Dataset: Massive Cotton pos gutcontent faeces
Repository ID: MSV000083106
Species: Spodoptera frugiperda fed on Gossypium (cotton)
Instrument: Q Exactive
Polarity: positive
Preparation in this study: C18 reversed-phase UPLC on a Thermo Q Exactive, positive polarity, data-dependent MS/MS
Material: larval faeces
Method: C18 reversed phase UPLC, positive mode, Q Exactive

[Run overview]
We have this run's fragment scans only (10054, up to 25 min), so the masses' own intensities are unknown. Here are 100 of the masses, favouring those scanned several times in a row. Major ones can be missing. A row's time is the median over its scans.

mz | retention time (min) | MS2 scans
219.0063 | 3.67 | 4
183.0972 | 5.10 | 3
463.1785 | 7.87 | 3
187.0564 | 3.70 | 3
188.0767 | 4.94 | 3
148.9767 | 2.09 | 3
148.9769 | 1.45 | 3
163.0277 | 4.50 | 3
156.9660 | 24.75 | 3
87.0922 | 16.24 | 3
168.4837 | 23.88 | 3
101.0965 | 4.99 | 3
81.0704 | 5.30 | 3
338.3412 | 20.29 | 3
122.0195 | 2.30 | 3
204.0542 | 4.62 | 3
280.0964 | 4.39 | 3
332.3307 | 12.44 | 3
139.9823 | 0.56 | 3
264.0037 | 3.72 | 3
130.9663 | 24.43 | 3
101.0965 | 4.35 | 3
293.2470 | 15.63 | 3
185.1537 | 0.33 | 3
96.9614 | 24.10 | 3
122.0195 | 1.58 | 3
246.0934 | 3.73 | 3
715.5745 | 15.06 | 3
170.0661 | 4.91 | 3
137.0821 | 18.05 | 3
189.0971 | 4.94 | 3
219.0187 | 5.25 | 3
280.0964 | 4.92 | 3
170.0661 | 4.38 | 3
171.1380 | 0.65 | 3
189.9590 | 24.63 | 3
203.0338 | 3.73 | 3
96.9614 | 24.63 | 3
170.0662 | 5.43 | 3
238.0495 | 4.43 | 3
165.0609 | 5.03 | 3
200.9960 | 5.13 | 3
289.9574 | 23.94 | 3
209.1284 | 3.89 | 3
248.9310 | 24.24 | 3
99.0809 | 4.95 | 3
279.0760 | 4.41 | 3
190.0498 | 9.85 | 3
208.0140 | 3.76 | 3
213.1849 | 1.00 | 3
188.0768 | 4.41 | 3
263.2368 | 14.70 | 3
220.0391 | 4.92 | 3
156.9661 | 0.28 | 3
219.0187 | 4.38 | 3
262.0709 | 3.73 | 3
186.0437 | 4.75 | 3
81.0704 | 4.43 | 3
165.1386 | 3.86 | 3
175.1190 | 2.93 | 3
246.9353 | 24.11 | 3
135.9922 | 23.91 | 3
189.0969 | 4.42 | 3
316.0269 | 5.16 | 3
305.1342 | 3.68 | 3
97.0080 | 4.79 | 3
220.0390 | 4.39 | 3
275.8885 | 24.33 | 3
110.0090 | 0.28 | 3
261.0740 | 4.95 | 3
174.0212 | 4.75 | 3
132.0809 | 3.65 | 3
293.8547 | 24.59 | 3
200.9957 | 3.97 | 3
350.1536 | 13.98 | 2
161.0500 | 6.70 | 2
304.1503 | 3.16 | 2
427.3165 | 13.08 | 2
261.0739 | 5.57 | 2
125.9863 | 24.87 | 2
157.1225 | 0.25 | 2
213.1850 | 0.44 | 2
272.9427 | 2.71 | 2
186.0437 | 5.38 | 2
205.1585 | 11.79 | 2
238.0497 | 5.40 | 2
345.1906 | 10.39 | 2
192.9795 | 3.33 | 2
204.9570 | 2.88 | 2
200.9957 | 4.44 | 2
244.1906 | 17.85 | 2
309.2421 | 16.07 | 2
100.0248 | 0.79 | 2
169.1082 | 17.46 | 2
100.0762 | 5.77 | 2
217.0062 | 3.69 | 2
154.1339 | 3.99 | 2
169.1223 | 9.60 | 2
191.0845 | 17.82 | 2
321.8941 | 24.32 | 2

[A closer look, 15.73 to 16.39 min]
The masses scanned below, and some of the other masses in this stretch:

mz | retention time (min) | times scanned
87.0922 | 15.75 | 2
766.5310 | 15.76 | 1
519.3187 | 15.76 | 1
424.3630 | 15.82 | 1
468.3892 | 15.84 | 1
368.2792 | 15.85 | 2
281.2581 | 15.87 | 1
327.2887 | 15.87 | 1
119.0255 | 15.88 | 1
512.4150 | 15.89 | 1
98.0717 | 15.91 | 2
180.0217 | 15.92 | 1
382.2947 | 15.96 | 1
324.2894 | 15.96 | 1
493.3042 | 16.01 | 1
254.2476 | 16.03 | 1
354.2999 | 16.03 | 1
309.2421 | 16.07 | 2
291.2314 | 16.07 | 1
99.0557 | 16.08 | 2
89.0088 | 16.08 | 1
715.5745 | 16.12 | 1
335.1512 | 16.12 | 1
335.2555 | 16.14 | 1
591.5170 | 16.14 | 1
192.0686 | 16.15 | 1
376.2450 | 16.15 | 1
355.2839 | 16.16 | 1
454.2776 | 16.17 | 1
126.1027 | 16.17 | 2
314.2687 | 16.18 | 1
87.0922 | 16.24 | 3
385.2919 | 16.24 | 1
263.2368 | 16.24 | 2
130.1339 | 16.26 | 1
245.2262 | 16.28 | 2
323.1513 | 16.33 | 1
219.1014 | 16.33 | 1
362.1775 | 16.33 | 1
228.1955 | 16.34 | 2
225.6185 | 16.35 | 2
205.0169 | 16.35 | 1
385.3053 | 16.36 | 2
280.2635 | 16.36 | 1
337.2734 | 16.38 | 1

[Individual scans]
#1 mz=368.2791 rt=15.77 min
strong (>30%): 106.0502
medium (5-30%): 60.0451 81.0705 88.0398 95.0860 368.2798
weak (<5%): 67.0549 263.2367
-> Ion formula C21H38NO4+; adduct and structure open. Estimated probability 1.00.
Peak formulas, by exact mass: 60.0451 C2H6NO+ | 67.0549 C5H7+ | 81.0705 C6H9+ | 88.0398 C3H6NO2+ | 95.0860 C7H11+ | 106.0502 C3H8NO3+ | 368.2798 C21H38NO4+ (precursor)

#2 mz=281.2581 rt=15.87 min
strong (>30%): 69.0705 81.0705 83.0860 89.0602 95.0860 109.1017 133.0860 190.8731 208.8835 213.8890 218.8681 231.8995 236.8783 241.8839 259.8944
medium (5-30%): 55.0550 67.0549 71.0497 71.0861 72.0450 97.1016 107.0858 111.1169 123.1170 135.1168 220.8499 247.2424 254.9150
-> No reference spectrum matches. No confident formula. Small ions: 135.1168 C10H15+, 123.1170 C9H15+, 111.1169 C8H15+, 109.1017 C8H13+, 107.0858 C8H11+, 97.1016 C7H13+, 95.0860 C7H11+, 83.0860 C6H11+, 81.0705 C6H9+, 72.0450 C3H6NO+, 71.0861 C5H11+, 71.0497 C4H7O+, 69.0705 C5H9+, 67.0549 C5H7+.

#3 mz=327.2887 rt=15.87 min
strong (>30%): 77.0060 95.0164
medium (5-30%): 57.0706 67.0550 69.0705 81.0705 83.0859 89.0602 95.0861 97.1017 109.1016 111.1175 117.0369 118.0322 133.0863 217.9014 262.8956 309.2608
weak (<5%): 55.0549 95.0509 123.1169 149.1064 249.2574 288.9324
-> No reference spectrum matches. No confident formula. Small ions: 133.0863 C6H13O3+, 111.1175 C8H15+, 109.1016 C8H13+, 97.1017 C7H13+, 95.0861 C7H11+, 89.0602 C4H9O2+, 83.0859 C6H11+, 81.0705 C6H9+, 69.0705 C5H9+, 57.0706 C4H9+. Possible markers: 89.0602 (polyethylene glycol unit).

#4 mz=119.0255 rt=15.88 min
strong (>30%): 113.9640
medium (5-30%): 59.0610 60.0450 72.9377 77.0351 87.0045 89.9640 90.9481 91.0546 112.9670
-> Likely inorganic or metal-containing ion. Estimated probability 0.80.

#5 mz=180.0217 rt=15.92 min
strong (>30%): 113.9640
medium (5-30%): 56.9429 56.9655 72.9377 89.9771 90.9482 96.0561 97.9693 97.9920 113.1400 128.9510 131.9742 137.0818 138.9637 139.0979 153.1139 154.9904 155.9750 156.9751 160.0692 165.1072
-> Likely inorganic or metal-containing ion. Estimated probability 0.65.

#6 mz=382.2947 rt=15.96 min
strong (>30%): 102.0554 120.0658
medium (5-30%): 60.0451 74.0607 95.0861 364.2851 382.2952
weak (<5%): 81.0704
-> Ion formula C22H40NO4+; adduct and structure open. Estimated probability 1.00.
Peak formulas, by exact mass: 60.0451 C2H6NO+ | 74.0607 C3H8NO+ | 81.0704 C6H9+ | 95.0861 C7H11+ | 102.0554 C4H8NO2+ | 120.0658 C4H10NO3+ | 364.2851 C22H38NO3+ (loss of H2O) | 382.2952 C22H40NO4+ (precursor)

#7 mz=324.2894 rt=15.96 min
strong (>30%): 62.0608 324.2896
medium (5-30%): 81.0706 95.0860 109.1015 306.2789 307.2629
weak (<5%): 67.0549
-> [M+H]+ of NAE 18:2, C20H37NO2. Estimated probability 0.94.
Peak formulas, by exact mass: 62.0608 C2H8NO+ | 67.0549 C5H7+ | 81.0706 C6H9+ | 95.0860 C7H11+ | 109.1015 C8H13+ | 324.2896 C20H38NO2+ (precursor)

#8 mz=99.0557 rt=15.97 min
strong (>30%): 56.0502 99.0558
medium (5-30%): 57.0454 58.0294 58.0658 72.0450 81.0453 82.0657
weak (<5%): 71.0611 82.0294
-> Likely formula C4H6N2O ([M+H]+, ion C4H7N2O+). Estimated probability 0.91.
Peak formulas, by exact mass: 56.0502 C3H6N+ (loss of HNCO) | 57.0454 C2H5N2+ (loss of C2H2O) | 58.0294 C2H4NO+ (loss of C2H3N) | 71.0611 C3H7N2+ (loss of CO) | 72.0450 C3H6NO+ (loss of HCN) | 81.0453 C4H5N2+ (loss of H2O) | 82.0294 C4H4NO+ (loss of NH3) | 99.0558 C4H7N2O+ (precursor)

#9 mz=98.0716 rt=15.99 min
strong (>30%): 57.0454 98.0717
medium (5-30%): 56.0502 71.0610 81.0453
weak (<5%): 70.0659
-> Ion formula C4H8N3+; adduct and structure open. Estimated probability 0.99.
Peak formulas, by exact mass: 56.0502 C3H6N+ (loss of CH2N2) | 57.0454 C2H5N2+ (loss of C2H3N) | 71.0610 C3H7N2+ (loss of HCN) | 81.0453 C4H5N2+ (loss of NH3) | 98.0717 C4H8N3+ (precursor)

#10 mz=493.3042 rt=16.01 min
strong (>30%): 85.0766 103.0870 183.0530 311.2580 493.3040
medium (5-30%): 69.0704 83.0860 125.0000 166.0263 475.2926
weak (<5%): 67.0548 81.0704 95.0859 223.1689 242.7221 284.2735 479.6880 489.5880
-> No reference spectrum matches. Candidate ion formulas, none certain: C23H46N2O7P+ 0.26. Small ions: 103.0870 C4H11N2O+, 85.0766 C4H9N2+, 83.0860 C6H11+, 69.0704 C5H9+.

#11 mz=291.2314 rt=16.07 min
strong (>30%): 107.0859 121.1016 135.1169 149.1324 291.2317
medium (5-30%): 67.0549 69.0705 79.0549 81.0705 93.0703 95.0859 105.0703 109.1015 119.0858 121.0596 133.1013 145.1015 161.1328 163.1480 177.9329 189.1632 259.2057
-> Ion formula C19H31O2+; adduct and structure open. Estimated probability 1.00.
Peak formulas, by exact mass: 67.0549 C5H7+ | 69.0705 C5H9+ | 79.0549 C6H7+ | 81.0705 C6H9+ | 93.0703 C7H9+ | 95.0859 C7H11+ | 105.0703 C8H9+ | 107.0859 C8H11+ | 109.1015 C8H13+ | 119.0858 C9H11+ | 121.1016 C9H13+ | 133.1013 C10H13+ | 135.1169 C10H15+ | 145.1015 C11H13+ | 149.1324 C11H17+ | 161.1328 C12H17+ | 163.1480 C12H19+ | 259.2057 C18H27O+ (loss of CH4O) | 291.2317 C19H31O2+ (precursor)

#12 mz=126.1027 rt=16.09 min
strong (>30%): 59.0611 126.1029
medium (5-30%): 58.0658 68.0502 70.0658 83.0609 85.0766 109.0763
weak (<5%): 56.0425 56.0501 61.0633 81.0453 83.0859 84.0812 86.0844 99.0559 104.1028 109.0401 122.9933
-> Ion formula C6H12N3+; adduct and structure open. Estimated probability 1.00.
Peak formulas, by exact mass: 56.0501 C3H6N+ (loss of C3H6N2) | 58.0658 C3H8N+ (loss of C3H4N2) | 59.0611 C2H7N2+ (loss of C4H5N) | 68.0502 C4H6N+ (loss of C2H6N2) | 70.0658 C4H8N+ (loss of C2H4N2) | 81.0453 C4H5N2+ (loss of C2H7N) | 83.0609 C4H7N2+ (loss of C2H5N) | 84.0812 C5H10N+ (loss of CH2N2) | 85.0766 C4H9N2+ (loss of C2H3N) | 109.0763 C6H9N2+ (loss of NH3) | 126.1029 C6H12N3+ (precursor)

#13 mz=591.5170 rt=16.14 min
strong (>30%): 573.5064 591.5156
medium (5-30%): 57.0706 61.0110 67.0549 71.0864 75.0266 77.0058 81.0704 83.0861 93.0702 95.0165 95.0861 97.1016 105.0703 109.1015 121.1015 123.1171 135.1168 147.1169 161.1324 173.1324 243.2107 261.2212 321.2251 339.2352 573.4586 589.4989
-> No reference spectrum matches. Candidate ion formulas, none certain: C38H71O2S+ 0.47. Small ions: 173.1324 C13H17+, 161.1324 C12H17+, 147.1169 C11H15+, 135.1168 C10H15+, 123.1171 C9H15+, 121.1015 C9H13+, 109.1015 C8H13+, 105.0703 C8H9+, 97.1016 C7H13+, 95.0861 C7H11+, 93.0702 C7H9+, 83.0861 C6H11+, 81.0704 C6H9+, 67.0549 C5H7+, 57.0706 C4H9+.

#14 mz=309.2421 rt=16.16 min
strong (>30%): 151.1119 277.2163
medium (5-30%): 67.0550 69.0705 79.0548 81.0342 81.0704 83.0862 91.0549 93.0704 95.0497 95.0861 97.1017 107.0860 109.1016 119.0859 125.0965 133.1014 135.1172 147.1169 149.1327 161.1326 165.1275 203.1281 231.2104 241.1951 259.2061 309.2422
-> Likely the lipid FA 18:3;O methyl ester (C19H32O3, [M+H]+). Estimated probability 0.75.
Peak formulas, by exact mass: 67.0550 C5H7+ | 69.0705 C5H9+ | 79.0548 C6H7+ | 81.0342 C5H5O+ | 81.0704 C6H9+ | 83.0862 C6H11+ | 91.0549 C7H7+ | 93.0704 C7H9+ | 95.0497 C6H7O+ | 95.0861 C7H11+ | 97.1017 C7H13+ | 107.0860 C8H11+ | 109.1016 C8H13+ | 119.0859 C9H11+ | 125.0965 C8H13O+ | 133.1014 C10H13+ | 135.1172 C10H15+ | 147.1169 C11H15+ | 149.1327 C11H17+ | 151.1119 C10H15O+ | 161.1326 C12H17+ | 165.1275 C11H17O+ | 241.1951 C18H25+ | 259.2061 C18H27O+ | 277.2163 C18H29O2+ (loss of CH4O) | 309.2422 C19H33O3+ (precursor)

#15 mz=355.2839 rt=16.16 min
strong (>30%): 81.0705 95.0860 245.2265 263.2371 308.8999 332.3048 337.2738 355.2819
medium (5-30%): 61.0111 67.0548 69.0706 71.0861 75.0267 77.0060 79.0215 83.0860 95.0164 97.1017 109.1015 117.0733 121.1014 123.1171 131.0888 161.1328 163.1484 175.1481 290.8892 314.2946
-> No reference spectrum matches. No confident formula. Precursor loses H2O to 337.2738. Small ions: 163.1484 C12H19+, 123.1171 C9H15+, 121.1014 C9H13+, 109.1015 C8H13+, 97.1017 C7H13+, 95.0860 C7H11+, 83.0860 C6H11+, 81.0705 C6H9+, 71.0861 C5H11+, 69.0706 C5H9+, 67.0548 C5H7+.

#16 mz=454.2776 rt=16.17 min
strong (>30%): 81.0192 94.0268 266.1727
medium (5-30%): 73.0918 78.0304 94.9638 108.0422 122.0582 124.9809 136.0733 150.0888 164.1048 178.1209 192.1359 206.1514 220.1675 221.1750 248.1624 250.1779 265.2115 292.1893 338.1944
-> Tentative composition C22H41NNaO7+. Estimated probability 0.59.
Peak formulas, by exact mass: 94.0268 C3H5NNaO+ | 108.0422 C4H7NNaO+ | 122.0582 C5H9NNaO+ | 136.0733 C6H11NNaO+ | 150.0888 C7H13NNaO+ | 164.1048 C8H15NNaO+ | 178.1209 C9H17NNaO+ | 192.1359 C10H19NNaO+ | 206.1514 C11H21NNaO+ | 220.1675 C12H23NNaO+ | 221.1750 C11H25O4+ | 248.1624 C13H23NNaO2+ | 250.1779 C13H25NNaO2+ | 266.1727 C13H25NNaO3+ | 292.1893 C15H27NNaO3+ | 338.1944 C16H29NNaO5+

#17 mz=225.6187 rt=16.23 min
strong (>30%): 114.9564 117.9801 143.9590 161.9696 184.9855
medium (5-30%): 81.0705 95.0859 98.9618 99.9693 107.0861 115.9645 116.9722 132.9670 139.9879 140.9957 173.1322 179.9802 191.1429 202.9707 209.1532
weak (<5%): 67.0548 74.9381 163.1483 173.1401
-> Likely inorganic or metal-containing ion. Estimated probability 0.80.

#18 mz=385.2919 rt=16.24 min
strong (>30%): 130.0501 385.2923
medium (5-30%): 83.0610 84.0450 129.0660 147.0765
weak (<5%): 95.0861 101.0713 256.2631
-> Ion formula C20H42NaO5+; adduct and structure open. Another ion of the same compound would help confirm this.

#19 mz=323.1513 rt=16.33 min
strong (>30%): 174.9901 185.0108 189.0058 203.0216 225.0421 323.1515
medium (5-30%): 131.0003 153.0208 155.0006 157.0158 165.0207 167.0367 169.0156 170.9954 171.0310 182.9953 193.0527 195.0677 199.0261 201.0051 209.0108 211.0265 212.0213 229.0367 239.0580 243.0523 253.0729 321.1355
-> Reads as nickel adduct ion (NiC17H29O2+). Estimated probability 0.62.

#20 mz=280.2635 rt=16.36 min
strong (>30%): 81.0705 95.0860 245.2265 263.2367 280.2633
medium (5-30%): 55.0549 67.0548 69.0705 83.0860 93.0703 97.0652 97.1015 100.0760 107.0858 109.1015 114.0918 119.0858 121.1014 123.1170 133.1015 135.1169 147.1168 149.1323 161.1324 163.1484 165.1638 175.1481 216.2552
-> Ion formula C18H34NO+; adduct and structure open. Estimated probability 1.00.
Peak formulas, by exact mass: 55.0549 C4H7+ | 67.0548 C5H7+ | 69.0705 C5H9+ | 81.0705 C6H9+ | 83.0860 C6H11+ | 93.0703 C7H9+ | 95.0860 C7H11+ | 97.0652 C6H9O+ | 97.1015 C7H13+ | 100.0760 C5H10NO+ | 107.0858 C8H11+ | 109.1015 C8H13+ | 114.0918 C6H12NO+ | 119.0858 C9H11+ | 121.1014 C9H13+ | 123.1170 C9H15+ | 133.1015 C10H13+ | 135.1169 C10H15+ | 147.1168 C11H15+ | 149.1323 C11H17+ | 163.1484 C12H19+ | 165.1638 C12H21+ | 245.2265 C18H29+ (loss of H2O + NH3) | 280.2633 C18H34NO+ (precursor)

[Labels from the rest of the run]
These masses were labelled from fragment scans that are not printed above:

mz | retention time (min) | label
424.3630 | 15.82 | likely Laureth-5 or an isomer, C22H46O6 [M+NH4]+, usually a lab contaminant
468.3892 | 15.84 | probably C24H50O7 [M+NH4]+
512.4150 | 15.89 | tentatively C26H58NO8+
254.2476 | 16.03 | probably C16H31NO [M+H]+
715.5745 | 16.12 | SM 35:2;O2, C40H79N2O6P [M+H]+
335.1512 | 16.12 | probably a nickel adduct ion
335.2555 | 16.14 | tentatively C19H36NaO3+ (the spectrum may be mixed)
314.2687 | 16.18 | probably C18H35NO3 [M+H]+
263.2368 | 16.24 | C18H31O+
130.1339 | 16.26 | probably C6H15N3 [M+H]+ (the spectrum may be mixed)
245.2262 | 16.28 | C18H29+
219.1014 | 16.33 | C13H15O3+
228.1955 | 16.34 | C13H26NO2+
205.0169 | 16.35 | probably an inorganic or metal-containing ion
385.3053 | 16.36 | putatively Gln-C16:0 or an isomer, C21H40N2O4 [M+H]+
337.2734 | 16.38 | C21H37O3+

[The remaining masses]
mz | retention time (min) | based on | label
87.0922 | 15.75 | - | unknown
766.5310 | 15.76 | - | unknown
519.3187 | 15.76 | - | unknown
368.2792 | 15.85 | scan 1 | C21H38NO4+
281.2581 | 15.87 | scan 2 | unknown
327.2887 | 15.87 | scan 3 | unknown
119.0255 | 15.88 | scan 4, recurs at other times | probably an inorganic or metal-containing ion (perhaps background, or a peak's tail)
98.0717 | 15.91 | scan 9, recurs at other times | C4H8N3+ (perhaps background, or a peak's tail)
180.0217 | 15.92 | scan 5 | probably an inorganic or metal-containing ion
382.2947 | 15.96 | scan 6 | C22H40NO4+
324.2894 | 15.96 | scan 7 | NAE 18:2, C20H37NO2 [M+H]+
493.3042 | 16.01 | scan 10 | unknown
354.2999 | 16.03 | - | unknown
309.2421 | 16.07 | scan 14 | likely FA 18:3;O methyl ester, C19H32O3 [M+H]+
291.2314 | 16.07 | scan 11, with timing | probably [M+H-H2O]+ of the molecule that gives 309.2421 (likely FA 18:3;O methyl ester)
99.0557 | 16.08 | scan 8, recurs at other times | probably C4H6N2O [M+H]+ (perhaps background, or a peak's tail)
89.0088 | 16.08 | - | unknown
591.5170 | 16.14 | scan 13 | unknown
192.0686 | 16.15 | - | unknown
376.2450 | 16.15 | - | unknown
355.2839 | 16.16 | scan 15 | unknown
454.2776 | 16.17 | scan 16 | tentatively C22H41NNaO7+
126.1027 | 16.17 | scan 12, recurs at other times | C6H12N3+ (perhaps background, or a peak's tail)
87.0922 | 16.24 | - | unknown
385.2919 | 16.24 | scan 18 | probably C20H42NaO5+
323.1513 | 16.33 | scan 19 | probably a nickel adduct ion
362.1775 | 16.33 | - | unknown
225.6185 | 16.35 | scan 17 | probably an inorganic or metal-containing ion
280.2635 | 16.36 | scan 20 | C18H34NO+

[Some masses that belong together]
- At 16.07 min, 2 masses probably come from one molecule, likely FA 18:3;O methyl ester (C19H32O3): 309.2421 [M+H]+ and 291.2314 [M+H-H2O]+.